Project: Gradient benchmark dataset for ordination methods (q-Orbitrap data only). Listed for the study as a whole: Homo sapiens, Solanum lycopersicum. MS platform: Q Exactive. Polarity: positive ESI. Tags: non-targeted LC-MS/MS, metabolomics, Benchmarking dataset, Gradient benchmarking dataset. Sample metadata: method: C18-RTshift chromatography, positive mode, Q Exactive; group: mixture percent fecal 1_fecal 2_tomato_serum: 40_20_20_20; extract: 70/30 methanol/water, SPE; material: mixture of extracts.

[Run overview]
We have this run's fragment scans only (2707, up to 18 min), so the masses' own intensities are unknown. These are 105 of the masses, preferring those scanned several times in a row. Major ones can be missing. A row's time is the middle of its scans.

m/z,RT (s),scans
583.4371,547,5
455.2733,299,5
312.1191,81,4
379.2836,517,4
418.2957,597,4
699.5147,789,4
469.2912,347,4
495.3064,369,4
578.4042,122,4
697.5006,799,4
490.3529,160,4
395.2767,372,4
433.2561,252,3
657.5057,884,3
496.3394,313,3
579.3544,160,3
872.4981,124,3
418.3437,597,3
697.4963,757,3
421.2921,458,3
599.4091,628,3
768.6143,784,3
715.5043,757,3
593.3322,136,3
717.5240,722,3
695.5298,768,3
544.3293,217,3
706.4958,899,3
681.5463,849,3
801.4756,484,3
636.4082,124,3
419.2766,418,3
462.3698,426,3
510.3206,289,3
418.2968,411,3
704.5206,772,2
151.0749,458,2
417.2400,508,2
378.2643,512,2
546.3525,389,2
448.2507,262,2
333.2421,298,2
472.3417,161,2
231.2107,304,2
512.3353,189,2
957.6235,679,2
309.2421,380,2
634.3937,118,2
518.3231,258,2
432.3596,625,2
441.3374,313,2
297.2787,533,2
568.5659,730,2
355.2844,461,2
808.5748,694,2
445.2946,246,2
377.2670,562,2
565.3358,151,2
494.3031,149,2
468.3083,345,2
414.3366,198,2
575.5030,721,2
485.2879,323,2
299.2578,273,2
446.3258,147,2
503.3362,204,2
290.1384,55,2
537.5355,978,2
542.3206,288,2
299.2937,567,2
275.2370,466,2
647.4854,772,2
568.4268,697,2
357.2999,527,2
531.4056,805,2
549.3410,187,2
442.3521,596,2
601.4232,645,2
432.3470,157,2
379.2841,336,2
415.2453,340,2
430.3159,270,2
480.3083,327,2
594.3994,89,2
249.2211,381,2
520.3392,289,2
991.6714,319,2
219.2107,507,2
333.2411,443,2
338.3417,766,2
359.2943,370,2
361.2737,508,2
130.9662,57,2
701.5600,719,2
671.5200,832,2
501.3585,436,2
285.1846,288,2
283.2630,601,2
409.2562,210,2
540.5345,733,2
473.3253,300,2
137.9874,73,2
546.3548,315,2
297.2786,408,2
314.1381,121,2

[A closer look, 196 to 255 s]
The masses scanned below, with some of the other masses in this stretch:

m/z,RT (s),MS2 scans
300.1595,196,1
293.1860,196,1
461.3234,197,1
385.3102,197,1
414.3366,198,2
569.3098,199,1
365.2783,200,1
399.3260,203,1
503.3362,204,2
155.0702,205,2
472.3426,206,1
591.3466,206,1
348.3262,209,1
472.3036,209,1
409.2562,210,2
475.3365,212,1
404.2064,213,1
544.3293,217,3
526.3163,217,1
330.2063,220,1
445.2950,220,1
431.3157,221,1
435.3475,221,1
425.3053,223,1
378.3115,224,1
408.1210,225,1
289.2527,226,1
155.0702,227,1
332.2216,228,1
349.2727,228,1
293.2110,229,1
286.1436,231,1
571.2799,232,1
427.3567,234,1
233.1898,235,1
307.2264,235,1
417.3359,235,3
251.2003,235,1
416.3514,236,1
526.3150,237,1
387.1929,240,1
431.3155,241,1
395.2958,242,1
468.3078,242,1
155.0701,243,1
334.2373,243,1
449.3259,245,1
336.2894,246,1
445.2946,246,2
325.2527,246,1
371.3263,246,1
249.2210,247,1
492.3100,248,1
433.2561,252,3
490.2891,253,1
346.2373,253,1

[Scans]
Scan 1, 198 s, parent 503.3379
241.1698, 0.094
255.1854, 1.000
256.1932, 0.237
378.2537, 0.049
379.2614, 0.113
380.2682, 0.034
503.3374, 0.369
Formula candidates: C31H43N4O2+ 0.23.

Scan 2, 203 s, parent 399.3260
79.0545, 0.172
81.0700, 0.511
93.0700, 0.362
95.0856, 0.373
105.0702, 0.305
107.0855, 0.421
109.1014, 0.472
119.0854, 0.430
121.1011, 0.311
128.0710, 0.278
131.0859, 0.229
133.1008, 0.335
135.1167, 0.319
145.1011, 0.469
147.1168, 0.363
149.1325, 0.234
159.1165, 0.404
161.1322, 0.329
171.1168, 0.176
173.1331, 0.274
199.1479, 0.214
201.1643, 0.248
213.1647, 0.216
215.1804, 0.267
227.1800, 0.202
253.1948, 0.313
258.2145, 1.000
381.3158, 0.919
Composition C27H43O2+; not identified further. Class: Steroids and steroid derivatives.
Peaks: 381.3158 C27H41O+ (H2O lost) | 253.1948 C19H25+ | 227.1800 C17H23+ | 201.1643 C15H21+ | 199.1479 C15H19+ | 173.1331 C13H17+ | 171.1168 C13H15+ | 161.1322 C12H17+ | 159.1165 C12H15+ | 149.1325 C11H17+ | 147.1168 C11H15+ | 145.1011 C11H13+ | 131.0859 C10H11+ | 119.0854 C9H11+ | 109.1014 C8H13+ | 107.0855 C8H11+ | 105.0702 C8H9+ | 95.0856 C7H11+ | 93.0700 C7H9+ | 81.0700 C6H9+ | 79.0545 C6H7+

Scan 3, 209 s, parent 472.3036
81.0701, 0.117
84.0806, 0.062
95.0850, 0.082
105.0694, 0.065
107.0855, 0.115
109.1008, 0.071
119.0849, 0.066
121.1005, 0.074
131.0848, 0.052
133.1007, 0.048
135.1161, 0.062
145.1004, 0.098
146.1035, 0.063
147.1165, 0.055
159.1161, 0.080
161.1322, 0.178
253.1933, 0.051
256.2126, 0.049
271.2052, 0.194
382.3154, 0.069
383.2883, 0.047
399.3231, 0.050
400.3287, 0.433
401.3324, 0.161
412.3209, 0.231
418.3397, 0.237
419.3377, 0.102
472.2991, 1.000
Small ions: 161.1322 C12H17+, 147.1165 C11H15+, 131.0848 C10H11+, 119.0849 C9H11+, 109.1008 C8H13+, 107.0855 C8H11+, 105.0694 C8H9+, 95.0850 C7H11+, 84.0806 C5H10N+, 81.0701 C6H9+.

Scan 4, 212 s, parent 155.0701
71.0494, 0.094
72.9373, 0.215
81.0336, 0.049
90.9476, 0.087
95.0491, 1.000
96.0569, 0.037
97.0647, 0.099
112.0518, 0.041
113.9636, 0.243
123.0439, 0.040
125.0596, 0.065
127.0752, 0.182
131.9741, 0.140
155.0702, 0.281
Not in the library, but it fragments like 3,4-Dimethoxy-5-hydroxybenzaldehyde (COc1cc(C=O)cc(O)c1OC) offset by -27.9949 = -CO. (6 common, 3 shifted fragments) Formula C8H10O3, [M+H]+. Treat the relationship as a lead only.
Peaks: 155.0702 C8H11O3+ precursor | 127.0752 C7H11O2+ (CO lost) | 123.0439 C7H7O2+ (CH4O lost) | 95.0491 C6H7O+ (C2H4O2 lost)

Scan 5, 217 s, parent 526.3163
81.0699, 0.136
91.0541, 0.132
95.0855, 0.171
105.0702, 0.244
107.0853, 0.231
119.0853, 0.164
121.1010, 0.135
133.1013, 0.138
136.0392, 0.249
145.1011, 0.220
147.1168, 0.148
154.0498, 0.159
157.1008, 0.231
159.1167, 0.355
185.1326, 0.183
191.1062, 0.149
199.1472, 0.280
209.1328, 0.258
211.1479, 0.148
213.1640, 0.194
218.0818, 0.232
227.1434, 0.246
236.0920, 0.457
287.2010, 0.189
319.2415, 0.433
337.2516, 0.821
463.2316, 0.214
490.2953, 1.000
Best ion formula, uncertain: C31H44NO6+.
Peaks: 490.2953 C31H40NO4+ (2 H2O lost) | 337.2516 C24H33O+ | 319.2415 C24H31+ | 287.2010 C19H27O2+ | 236.0920 C12H14NO4+ | 227.1434 C16H19O+ | 218.0818 C12H12NO3+ | 213.1640 C16H21+ | 211.1479 C16H19+ | 209.1328 C16H17+ | 199.1472 C15H19+ | 191.1062 C12H15O2+ | 185.1326 C14H17+ | 159.1167 C12H15+ | 157.1008 C12H13+ | 154.0498 C7H8NO3+ | 147.1168 C11H15+ | 145.1011 C11H13+ | 136.0392 C7H6NO2+ | 119.0853 C9H11+ | 107.0853 C8H11+ | 105.0702 C8H9+ | 95.0855 C7H11+ | 91.0541 C7H7+ | 81.0699 C6H9+

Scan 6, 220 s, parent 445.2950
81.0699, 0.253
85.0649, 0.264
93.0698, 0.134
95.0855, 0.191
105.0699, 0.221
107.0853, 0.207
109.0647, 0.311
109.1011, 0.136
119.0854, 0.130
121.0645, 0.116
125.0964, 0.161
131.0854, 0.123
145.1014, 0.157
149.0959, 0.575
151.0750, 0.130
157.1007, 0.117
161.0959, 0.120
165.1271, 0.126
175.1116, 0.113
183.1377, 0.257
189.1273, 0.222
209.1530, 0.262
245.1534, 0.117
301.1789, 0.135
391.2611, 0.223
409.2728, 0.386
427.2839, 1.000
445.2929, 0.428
Composition C27H41O5+; not identified further.
Peaks: 445.2929 C27H41O5+ precursor | 427.2839 C27H39O4+ (H2O lost) | 409.2728 C27H37O3+ (2 H2O lost) | 301.1789 C19H25O3+ | 245.1534 C16H21O2+ | 209.1530 C13H21O2+ | 189.1273 C13H17O+ | 183.1377 C11H19O2+ | 175.1116 C12H15O+ | 165.1271 C11H17O+ | 161.0959 C11H13O+ | 157.1007 C12H13+ | 151.0750 C9H11O2+ | 149.0959 C10H13O+ | 145.1014 C11H13+ | 131.0854 C10H11+ | 125.0964 C8H13O+ | 121.0645 C8H9O+ | 119.0854 C9H11+ | 109.1011 C8H13+ | 109.0647 C7H9O+ | 107.0853 C8H11+ | 105.0699 C8H9+ | 95.0855 C7H11+ | 93.0698 C7H9+ | 85.0649 C5H9O+ | 81.0699 C6H9+

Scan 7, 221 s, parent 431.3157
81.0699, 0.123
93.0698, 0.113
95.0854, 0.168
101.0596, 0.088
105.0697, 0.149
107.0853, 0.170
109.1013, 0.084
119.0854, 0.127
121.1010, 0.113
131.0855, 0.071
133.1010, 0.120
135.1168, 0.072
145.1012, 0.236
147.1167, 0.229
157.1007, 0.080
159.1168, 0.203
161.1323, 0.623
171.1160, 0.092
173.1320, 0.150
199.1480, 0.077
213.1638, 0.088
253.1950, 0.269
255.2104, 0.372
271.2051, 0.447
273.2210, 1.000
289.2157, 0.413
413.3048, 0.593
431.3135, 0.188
Composition C27H43O4+; not identified further.
Peaks: 431.3135 C27H43O4+ precursor | 413.3048 C27H41O3+ (H2O lost) | 289.2157 C19H29O2+ | 273.2210 C19H29O+ | 271.2051 C19H27O+ | 255.2104 C19H27+ | 253.1950 C19H25+ | 213.1638 C16H21+ | 199.1480 C15H19+ | 173.1320 C13H17+ | 171.1160 C13H15+ | 161.1323 C12H17+ | 159.1168 C12H15+ | 157.1007 C12H13+ | 147.1167 C11H15+ | 145.1012 C11H13+ | 131.0855 C10H11+ | 119.0854 C9H11+ | 109.1013 C8H13+ | 107.0853 C8H11+ | 105.0697 C8H9+ | 101.0596 C5H9O2+ | 95.0854 C7H11+ | 93.0698 C7H9+ | 81.0699 C6H9+

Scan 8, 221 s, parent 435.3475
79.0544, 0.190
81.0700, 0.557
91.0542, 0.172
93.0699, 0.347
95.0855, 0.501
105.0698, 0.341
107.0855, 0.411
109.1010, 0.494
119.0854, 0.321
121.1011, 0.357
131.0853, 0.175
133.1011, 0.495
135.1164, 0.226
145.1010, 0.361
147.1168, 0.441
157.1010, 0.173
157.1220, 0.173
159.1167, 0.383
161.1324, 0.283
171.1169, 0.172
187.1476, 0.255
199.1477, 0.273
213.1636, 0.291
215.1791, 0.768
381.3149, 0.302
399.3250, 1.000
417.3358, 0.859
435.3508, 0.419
Composition C27H47O4+; not identified further. Class: Steroids and steroid derivatives.
Peaks: 435.3508 C27H47O4+ precursor | 417.3358 C27H45O3+ (H2O lost) | 399.3250 C27H43O2+ (2 H2O lost) | 381.3149 C27H41O+ (3 H2O lost) | 215.1791 C16H23+ | 213.1636 C16H21+ | 199.1477 C15H19+ | 187.1476 C14H19+ | 171.1169 C13H15+ | 161.1324 C12H17+ | 159.1167 C12H15+ | 157.1220 C9H17O2+ | 157.1010 C12H13+ | 147.1168 C11H15+ | 145.1010 C11H13+ | 131.0853 C10H11+ | 119.0854 C9H11+ | 109.1010 C8H13+ | 107.0855 C8H11+ | 105.0698 C8H9+ | 95.0855 C7H11+ | 93.0699 C7H9+ | 91.0542 C7H7+ | 81.0700 C6H9+ | 79.0544 C6H7+

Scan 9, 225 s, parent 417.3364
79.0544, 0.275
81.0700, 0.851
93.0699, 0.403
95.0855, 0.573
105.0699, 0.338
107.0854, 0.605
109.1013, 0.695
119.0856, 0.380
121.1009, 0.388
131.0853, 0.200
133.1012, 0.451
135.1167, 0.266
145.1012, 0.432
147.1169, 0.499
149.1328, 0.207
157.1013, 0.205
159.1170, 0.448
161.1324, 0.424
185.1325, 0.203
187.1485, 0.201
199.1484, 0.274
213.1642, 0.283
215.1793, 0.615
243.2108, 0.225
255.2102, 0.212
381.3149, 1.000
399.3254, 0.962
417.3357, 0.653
Composition C27H45O3+; not identified further. Class: Steroids and steroid derivatives.
Peaks: 417.3357 C27H45O3+ precursor | 399.3254 C27H43O2+ (H2O lost) | 381.3149 C27H41O+ (2 H2O lost) | 255.2102 C19H27+ | 243.2108 C18H27+ | 215.1793 C16H23+ | 213.1642 C16H21+ | 199.1484 C15H19+ | 187.1485 C14H19+ | 185.1325 C14H17+ | 161.1324 C12H17+ | 159.1170 C12H15+ | 157.1013 C12H13+ | 149.1328 C11H17+ | 147.1169 C11H15+ | 145.1012 C11H13+ | 131.0853 C10H11+ | 119.0856 C9H11+ | 109.1013 C8H13+ | 107.0854 C8H11+ | 105.0699 C8H9+ | 95.0855 C7H11+ | 93.0699 C7H9+ | 81.0700 C6H9+ | 79.0544 C6H7+

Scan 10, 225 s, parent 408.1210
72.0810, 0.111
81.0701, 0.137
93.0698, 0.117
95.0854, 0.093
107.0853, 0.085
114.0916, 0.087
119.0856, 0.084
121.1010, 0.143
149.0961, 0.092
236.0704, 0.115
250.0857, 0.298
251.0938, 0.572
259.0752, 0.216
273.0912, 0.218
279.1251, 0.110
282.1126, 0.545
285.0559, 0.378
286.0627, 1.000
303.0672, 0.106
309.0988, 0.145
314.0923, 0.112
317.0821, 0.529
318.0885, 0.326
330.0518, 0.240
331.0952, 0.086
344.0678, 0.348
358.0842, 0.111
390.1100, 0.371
C20H23ClNO6+; most likely C20H22ClNO6 as [M+H]+. No structure assigned.
Ranked candidates for C20H22ClNO6 [M+H]+: CCOC(=O)C1C2=COCCN2C(C)=C(C(=O)OC)C1(O)c1ccccc1Cl (in silico) 15% | other 85%
Peaks: 390.1100 C20H21ClNO5+ (H2O lost) | 358.0842 C19H17ClNO4+ | 344.0678 C18H15ClNO4+ | 330.0518 C17H13ClNO4+ | 318.0885 C17H17ClNO3+ (C3H6O3 lost) | 317.0821 C17H16ClNO3+• | 314.0923 C15H19ClO5+• | 309.0988 C18H15NO4+• | 286.0627 C16H13ClNO2+ | 282.1126 C17H16NO3+ | 279.1251 C18H17NO2+• | 273.0912 C19H13O2+ | 259.0752 C18H11O2+ | 251.0938 C16H13NO2+• | 149.0961 C10H13O+ | 119.0856 C9H11+ | 114.0916 C6H12NO+ | 107.0853 C8H11+ | 95.0854 C7H11+ | 93.0698 C7H9+ | 81.0701 C6H9+ | 72.0810 C4H10N+

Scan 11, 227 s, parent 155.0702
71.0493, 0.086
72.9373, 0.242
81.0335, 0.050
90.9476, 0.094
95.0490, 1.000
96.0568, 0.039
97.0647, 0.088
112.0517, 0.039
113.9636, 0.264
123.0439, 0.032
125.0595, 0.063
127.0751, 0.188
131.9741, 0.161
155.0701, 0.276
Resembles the [M+H]+ spectrum of 3,4-Dimethoxy-5-hydroxybenzaldehyde (COc1cc(C=O)cc(O)c1OC, m/z 183.0652); the precursor differs by -CO. (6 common, 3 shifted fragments) So [M+H]+ of C8H10O3. Treat the relationship as a lead only.
Peaks: 155.0701 C8H11O3+ precursor | 127.0751 C7H11O2+ (CO lost) | 123.0439 C7H7O2+ (CH4O lost) | 95.0490 C6H7O+ (C2H4O2 lost)

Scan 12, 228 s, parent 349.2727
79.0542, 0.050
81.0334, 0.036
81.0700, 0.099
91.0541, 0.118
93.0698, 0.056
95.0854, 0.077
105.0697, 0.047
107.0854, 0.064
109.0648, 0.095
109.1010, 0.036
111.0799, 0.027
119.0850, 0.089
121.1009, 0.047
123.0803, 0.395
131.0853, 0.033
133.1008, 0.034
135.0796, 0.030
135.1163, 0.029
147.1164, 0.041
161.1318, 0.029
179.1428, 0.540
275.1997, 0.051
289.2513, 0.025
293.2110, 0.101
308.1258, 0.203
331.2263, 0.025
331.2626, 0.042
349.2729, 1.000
[M+H]+ of C22H36O3; a weak lead is 12,15-Epoxy-13,14-dimethyleicosa-10,12,14-trienoic acid, CCCCCc1oc(C=CCCCCCCCCC(=O)O)c(C)c1C or something close to it.
Ranked candidates for C22H36O3 [M+H]+: 12,15-Epoxy-13,14-dimethyleicosa-10,12,14-trienoic acid, CCCCCc1oc(C=CCCCCCCCCC(=O)O)c(C)c1C 32% | other 68%
Peaks: 349.2729 C22H37O3+ precursor | 331.2626 C22H35O2+ (H2O lost) | 293.2110 C18H29O3+ (C4H8 lost) | 289.2513 C20H33O+ (C2H4O2 lost) | 275.1997 C18H27O2+ (C4H10O lost) | 179.1428 C12H19O+ | 161.1318 C12H17+ | 147.1164 C11H15+ | 135.0796 C9H11O+ | 131.0853 C10H11+ | 123.0803 C8H11O+ | 119.0850 C9H11+ | 111.0799 C7H11O+ | 109.1010 C8H13+ | 109.0648 C7H9O+ | 107.0854 C8H11+ | 105.0697 C8H9+ | 95.0854 C7H11+ | 93.0698 C7H9+ | 91.0541 C7H7+ | 81.0700 C6H9+ | 81.0334 C5H5O+ | 79.0542 C6H7+

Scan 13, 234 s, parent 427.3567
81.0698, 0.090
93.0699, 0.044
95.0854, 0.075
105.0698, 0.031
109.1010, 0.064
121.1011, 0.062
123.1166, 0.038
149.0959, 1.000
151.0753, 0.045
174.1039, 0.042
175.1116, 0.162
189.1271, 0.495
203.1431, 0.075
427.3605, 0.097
Composition C29H47O2+; not identified further. Class: Prenol lipids.
Peaks: 427.3605 C29H47O2+ precursor | 203.1431 C14H19O+ | 189.1271 C13H17O+ | 175.1116 C12H15O+ | 151.0753 C9H11O2+ | 149.0959 C10H13O+ | 109.1010 C8H13+ | 95.0854 C7H11+ | 93.0699 C7H9+ | 81.0698 C6H9+

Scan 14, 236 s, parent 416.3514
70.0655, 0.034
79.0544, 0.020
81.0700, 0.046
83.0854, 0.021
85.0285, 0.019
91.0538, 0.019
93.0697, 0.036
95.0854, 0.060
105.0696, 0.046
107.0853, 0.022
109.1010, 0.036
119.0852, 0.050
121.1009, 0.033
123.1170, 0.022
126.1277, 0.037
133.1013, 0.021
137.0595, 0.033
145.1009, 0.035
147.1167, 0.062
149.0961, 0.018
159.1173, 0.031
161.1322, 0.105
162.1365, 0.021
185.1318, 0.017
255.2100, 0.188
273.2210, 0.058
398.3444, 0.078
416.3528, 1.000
Tomatidine, CC1CCC2(NC1)OC1CC3C4CCC5CC(O)CCC5(C)C4CCC3(C)C1C2C or a close isomer (C27H45NO2, [M+H]+). Class: Steroids and steroid derivatives.
Ranked candidates for C27H45NO2 [M+H]+: Tomatidine, CC1CCC2(NC1)OC1CC3C4CCC5CC(O)CCC5(C)C4CCC3(C)C1C2C 40% | other 60%
Peaks: 416.3528 C27H46NO2+ precursor | 273.2210 C19H29O+ | 255.2100 C19H27+ | 185.1318 C14H17+ | 161.1322 C12H17+ | 159.1173 C12H15+ | 149.0961 C10H13O+ | 147.1167 C11H15+ | 145.1009 C11H13+ | 137.0595 C8H9O2+ | 126.1277 C8H16N+ | 119.0852 C9H11+ | 109.1010 C8H13+ | 107.0853 C8H11+ | 105.0696 C8H9+ | 95.0854 C7H11+ | 93.0697 C7H9+ | 91.0538 C7H7+ | 85.0285 C4H5O2+ | 83.0854 C6H11+ | 81.0700 C6H9+ | 79.0544 C6H7+ | 70.0655 C4H8N+

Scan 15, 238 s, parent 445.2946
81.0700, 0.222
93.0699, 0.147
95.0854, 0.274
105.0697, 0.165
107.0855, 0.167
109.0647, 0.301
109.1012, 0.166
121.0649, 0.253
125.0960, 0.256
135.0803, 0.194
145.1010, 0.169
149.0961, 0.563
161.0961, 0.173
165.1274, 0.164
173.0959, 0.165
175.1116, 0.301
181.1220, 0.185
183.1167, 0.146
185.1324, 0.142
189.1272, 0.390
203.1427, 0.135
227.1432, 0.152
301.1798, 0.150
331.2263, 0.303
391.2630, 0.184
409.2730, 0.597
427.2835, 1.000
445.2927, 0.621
C27H41O5+; most likely C27H40O5 as [M+H]+. No structure assigned.
Ranked candidates for C27H40O5 [M+H]+: CC1CCC2(OC1)OC1CC3C4CCC5=CC(O)C(O)CC5(C)C4CC(=O)C3(C)C1C2C 19% | CC1CCC2(OC1)OC1CC3C4CCC5CC(O)(O)CCC5(C)C4=CC(=O)C3(C)C1C2C 5% | other 76%
Peaks: 445.2927 C27H41O5+ precursor | 427.2835 C27H39O4+ (H2O lost) | 409.2730 C27H37O3+ (2 H2O lost) | 391.2630 C27H35O2+ (3 H2O lost) | 331.2263 C21H31O3+ | 301.1798 C19H25O3+ | 227.1432 C16H19O+ | 203.1427 C14H19O+ | 189.1272 C13H17O+ | 185.1324 C14H17+ | 183.1167 C14H15+ | 181.1220 C11H17O2+ | 175.1116 C12H15O+ | 173.0959 C12H13O+ | 165.1274 C11H17O+ | 161.0961 C11H13O+ | 149.0961 C10H13O+ | 145.1010 C11H13+ | 135.0803 C9H11O+ | 125.0960 C8H13O+ | 121.0649 C8H9O+ | 109.1012 C8H13+ | 109.0647 C7H9O+ | 107.0855 C8H11+ | 105.0697 C8H9+ | 95.0854 C7H11+ | 93.0699 C7H9+ | 81.0700 C6H9+

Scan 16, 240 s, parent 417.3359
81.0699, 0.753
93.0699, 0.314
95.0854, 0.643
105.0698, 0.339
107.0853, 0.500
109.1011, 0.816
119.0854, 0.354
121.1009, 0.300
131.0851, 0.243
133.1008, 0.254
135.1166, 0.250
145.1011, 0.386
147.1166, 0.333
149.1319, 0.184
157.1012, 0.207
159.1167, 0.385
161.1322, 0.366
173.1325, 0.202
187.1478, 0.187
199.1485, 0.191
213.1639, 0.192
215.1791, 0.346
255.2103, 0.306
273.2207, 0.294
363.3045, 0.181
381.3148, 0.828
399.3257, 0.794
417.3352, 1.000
Composition C27H45O3+; not identified further. Class: Steroids and steroid derivatives.
Peaks: 417.3352 C27H45O3+ precursor | 399.3257 C27H43O2+ (H2O lost) | 381.3148 C27H41O+ (2 H2O lost) | 363.3045 C27H39+ (3 H2O lost) | 273.2207 C19H29O+ | 255.2103 C19H27+ | 215.1791 C16H23+ | 213.1639 C16H21+ | 199.1485 C15H19+ | 187.1478 C14H19+ | 173.1325 C13H17+ | 161.1322 C12H17+ | 159.1167 C12H15+ | 157.1012 C12H13+ | 149.1319 C11H17+ | 147.1166 C11H15+ | 145.1011 C11H13+ | 131.0851 C10H11+ | 119.0854 C9H11+ | 109.1011 C8H13+ | 107.0853 C8H11+ | 105.0698 C8H9+ | 95.0854 C7H11+ | 93.0699 C7H9+ | 81.0699 C6H9+

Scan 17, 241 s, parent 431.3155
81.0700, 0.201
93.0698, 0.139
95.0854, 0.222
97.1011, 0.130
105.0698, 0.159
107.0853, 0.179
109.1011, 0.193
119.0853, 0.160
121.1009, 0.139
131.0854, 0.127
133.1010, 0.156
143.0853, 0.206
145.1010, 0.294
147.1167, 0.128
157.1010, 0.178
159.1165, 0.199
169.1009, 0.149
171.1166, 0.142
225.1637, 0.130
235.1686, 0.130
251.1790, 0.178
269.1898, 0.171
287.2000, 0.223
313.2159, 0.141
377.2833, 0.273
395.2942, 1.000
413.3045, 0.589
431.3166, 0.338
Composition C27H43O4+; not identified further. Class: Steroids and steroid derivatives.
Peaks: 431.3166 C27H43O4+ precursor | 413.3045 C27H41O3+ (H2O lost) | 395.2942 C27H39O2+ (2 H2O lost) | 377.2833 C27H37O+ (3 H2O lost) | 313.2159 C21H29O2+ | 287.2000 C19H27O2+ | 269.1898 C19H25O+ | 235.1686 C15H23O2+ | 225.1637 C17H21+ | 171.1166 C13H15+ | 169.1009 C13H13+ | 159.1165 C12H15+ | 157.1010 C12H13+ | 147.1167 C11H15+ | 145.1010 C11H13+ | 143.0853 C11H11+ | 131.0854 C10H11+ | 119.0853 C9H11+ | 109.1011 C8H13+ | 107.0853 C8H11+ | 105.0698 C8H9+ | 97.1011 C7H13+ | 95.0854 C7H11+ | 93.0698 C7H9+ | 81.0700 C6H9+

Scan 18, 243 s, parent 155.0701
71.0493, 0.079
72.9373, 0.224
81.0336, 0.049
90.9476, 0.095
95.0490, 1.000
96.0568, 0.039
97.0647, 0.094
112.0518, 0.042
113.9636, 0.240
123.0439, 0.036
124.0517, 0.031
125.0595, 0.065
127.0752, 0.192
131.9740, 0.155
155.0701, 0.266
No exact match. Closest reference: 3,4-Dimethoxy-5-hydroxybenzaldehyde, COc1cc(C=O)cc(O)c1OC ([M+H]+ 183.0652), shifted by -27.9949 (-CO). (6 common, 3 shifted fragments) Formula C8H10O3, [M+H]+. Treat the relationship as a lead only.
Peaks: 155.0701 C8H11O3+ precursor | 127.0752 C7H11O2+ (CO lost) | 123.0439 C7H7O2+ (CH4O lost) | 95.0490 C6H7O+ (C2H4O2 lost)

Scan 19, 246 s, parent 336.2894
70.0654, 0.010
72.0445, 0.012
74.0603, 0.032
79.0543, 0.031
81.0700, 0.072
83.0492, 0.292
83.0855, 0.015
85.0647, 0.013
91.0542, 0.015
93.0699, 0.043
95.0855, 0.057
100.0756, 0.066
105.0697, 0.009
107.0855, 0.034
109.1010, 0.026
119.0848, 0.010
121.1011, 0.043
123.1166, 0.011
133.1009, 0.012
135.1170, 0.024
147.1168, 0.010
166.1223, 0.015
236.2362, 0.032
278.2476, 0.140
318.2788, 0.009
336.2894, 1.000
Composition C21H38NO2+; not identified further.
Peaks: 336.2894 C21H38NO2+ precursor | 278.2476 C18H32NO+ (C3H6O lost) | 236.2362 C16H30N+ | 166.1223 C10H16NO+ | 109.1010 C8H13+ | 107.0855 C8H11+ | 100.0756 C5H10NO+ | 95.0855 C7H11+ | 93.0699 C7H9+ | 91.0542 C7H7+ | 85.0647 C5H9O+ | 83.0855 C6H11+ | 83.0492 C5H7O+ | 81.0700 C6H9+ | 79.0543 C6H7+ | 74.0603 C3H8NO+ | 72.0445 C3H6NO+

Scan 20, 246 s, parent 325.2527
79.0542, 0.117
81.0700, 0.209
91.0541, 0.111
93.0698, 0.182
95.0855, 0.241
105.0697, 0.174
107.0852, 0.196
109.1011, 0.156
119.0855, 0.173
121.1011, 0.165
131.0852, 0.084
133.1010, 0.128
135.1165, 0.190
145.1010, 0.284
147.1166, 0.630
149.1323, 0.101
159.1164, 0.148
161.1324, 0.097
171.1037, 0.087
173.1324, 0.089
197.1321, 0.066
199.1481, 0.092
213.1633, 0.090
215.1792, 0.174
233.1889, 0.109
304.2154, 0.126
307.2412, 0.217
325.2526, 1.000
Composition C23H33O+; not identified further.
Peaks: 325.2526 C23H33O+ precursor | 307.2412 C23H31+ (H2O lost) | 233.1889 C16H25O+ (C7H8 lost) | 215.1792 C16H23+ | 213.1633 C16H21+ | 199.1481 C15H19+ | 197.1321 C15H17+ | 173.1324 C13H17+ | 161.1324 C12H17+ | 159.1164 C12H15+ | 149.1323 C11H17+ | 147.1166 C11H15+ | 145.1010 C11H13+ | 131.0852 C10H11+ | 119.0855 C9H11+ | 109.1011 C8H13+ | 107.0852 C8H11+ | 105.0697 C8H9+ | 95.0855 C7H11+ | 93.0698 C7H9+ | 91.0541 C7H7+ | 81.0700 C6H9+ | 79.0542 C6H7+

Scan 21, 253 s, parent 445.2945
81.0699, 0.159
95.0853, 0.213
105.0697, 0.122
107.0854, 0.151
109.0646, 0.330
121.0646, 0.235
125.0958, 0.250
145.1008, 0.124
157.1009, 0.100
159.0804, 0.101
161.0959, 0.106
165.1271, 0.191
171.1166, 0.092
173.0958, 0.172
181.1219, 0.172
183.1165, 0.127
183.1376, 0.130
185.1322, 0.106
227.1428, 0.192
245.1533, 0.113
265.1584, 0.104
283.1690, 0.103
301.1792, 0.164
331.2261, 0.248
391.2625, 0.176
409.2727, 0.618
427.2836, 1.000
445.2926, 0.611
C27H41O5+; most likely C27H40O5 as [M+H]+. No structure assigned.
Ranked candidates for C27H40O5 [M+H]+: CC1CCC2(OC1)OC1CC3C4CCC5=CC(O)C(O)CC5(C)C4CC(=O)C3(C)C1C2C 19% | CC1CCC2(OC1)OC1CC3C4CCC5CC(O)(O)CCC5(C)C4=CC(=O)C3(C)C1C2C 5% | other 76%
Peaks: 445.2926 C27H41O5+ precursor | 427.2836 C27H39O4+ (H2O lost) | 409.2727 C27H37O3+ (2 H2O lost) | 391.2625 C27H35O2+ (3 H2O lost) | 331.2261 C21H31O3+ | 301.1792 C19H25O3+ | 283.1690 C19H23O2+ | 245.1533 C16H21O2+ | 227.1428 C16H19O+ | 185.1322 C14H17+ | 183.1376 C11H19O2+ | 183.1165 C14H15+ | 181.1219 C11H17O2+ | 173.0958 C12H13O+ | 171.1166 C13H15+ | 165.1271 C11H17O+ | 161.0959 C11H13O+ | 159.0804 C11H11O+ | 157.1009 C12H13+ | 145.1008 C11H13+ | 125.0958 C8H13O+ | 121.0646 C8H9O+ | 109.0646 C7H9O+ | 107.0854 C8H11+ | 105.0697 C8H9+ | 95.0853 C7H11+ | 81.0699 C6H9+

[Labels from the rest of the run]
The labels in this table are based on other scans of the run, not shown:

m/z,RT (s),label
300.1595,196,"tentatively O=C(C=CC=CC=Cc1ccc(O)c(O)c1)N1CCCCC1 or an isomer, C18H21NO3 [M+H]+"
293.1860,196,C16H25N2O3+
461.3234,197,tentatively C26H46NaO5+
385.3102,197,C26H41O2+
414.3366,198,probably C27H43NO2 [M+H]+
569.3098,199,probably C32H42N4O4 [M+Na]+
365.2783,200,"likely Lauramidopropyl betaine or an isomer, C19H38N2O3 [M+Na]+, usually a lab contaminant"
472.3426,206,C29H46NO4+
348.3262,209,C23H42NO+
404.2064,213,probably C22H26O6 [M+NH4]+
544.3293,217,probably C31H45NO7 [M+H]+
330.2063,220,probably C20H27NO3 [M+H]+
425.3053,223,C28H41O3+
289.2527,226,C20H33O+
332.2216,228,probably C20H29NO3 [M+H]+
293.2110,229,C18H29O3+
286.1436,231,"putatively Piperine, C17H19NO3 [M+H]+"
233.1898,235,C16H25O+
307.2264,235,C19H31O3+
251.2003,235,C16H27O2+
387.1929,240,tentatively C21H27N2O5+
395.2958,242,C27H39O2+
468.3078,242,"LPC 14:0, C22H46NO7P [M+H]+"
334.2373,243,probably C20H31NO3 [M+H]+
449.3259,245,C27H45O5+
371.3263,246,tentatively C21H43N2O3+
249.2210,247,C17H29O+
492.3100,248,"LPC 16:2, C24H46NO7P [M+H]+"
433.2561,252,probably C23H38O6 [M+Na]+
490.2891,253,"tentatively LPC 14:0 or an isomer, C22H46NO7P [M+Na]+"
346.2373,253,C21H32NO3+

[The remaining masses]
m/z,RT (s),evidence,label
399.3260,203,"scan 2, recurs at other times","C27H43O2+ (perhaps background, or a peak's tail)"
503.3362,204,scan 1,no label
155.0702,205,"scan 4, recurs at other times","probably C8H10O3 [M+H]+ (perhaps background, or a peak's tail)"
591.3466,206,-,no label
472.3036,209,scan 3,no label
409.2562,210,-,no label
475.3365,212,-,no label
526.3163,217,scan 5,tentatively C31H44NO6+
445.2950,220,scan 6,C27H41O5+
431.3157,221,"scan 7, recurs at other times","C27H43O4+ (perhaps background, or a peak's tail)"
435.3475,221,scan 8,C27H47O4+
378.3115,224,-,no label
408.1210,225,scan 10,probably C20H22ClNO6 [M+H]+
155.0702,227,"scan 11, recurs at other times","probably C8H10O3 [M+H]+ (perhaps background, or a peak's tail)"
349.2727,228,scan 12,"tentatively 12,15-Epoxy-13,14-dimethyleicosa-10,12,14-trienoic acid or an isomer, C22H36O3 [M+H]+"
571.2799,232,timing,probably [2M+H]+ of the molecule that gives 286.1436 (putatively Piperine)
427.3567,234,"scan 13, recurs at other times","C29H47O2+ (perhaps background, or a peak's tail)"
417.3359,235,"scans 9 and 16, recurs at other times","C27H45O3+ (perhaps background, or a peak's tail)"
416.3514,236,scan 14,"Tomatidine or an isomer, C27H45NO2 [M+H]+"
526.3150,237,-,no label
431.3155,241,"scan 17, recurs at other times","C27H43O4+ (perhaps background, or a peak's tail)"
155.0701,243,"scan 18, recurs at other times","probably C8H10O3 [M+H]+ (perhaps background, or a peak's tail)"
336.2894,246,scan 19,C21H38NO2+
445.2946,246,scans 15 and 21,probably C27H40O5 [M+H]+
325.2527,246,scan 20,C23H33O+

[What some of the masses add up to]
- At 231 s, 2 masses probably come from one molecule, putatively Piperine (C17H19NO3): 286.1436 [M+H]+ and 571.2799 [2M+H]+.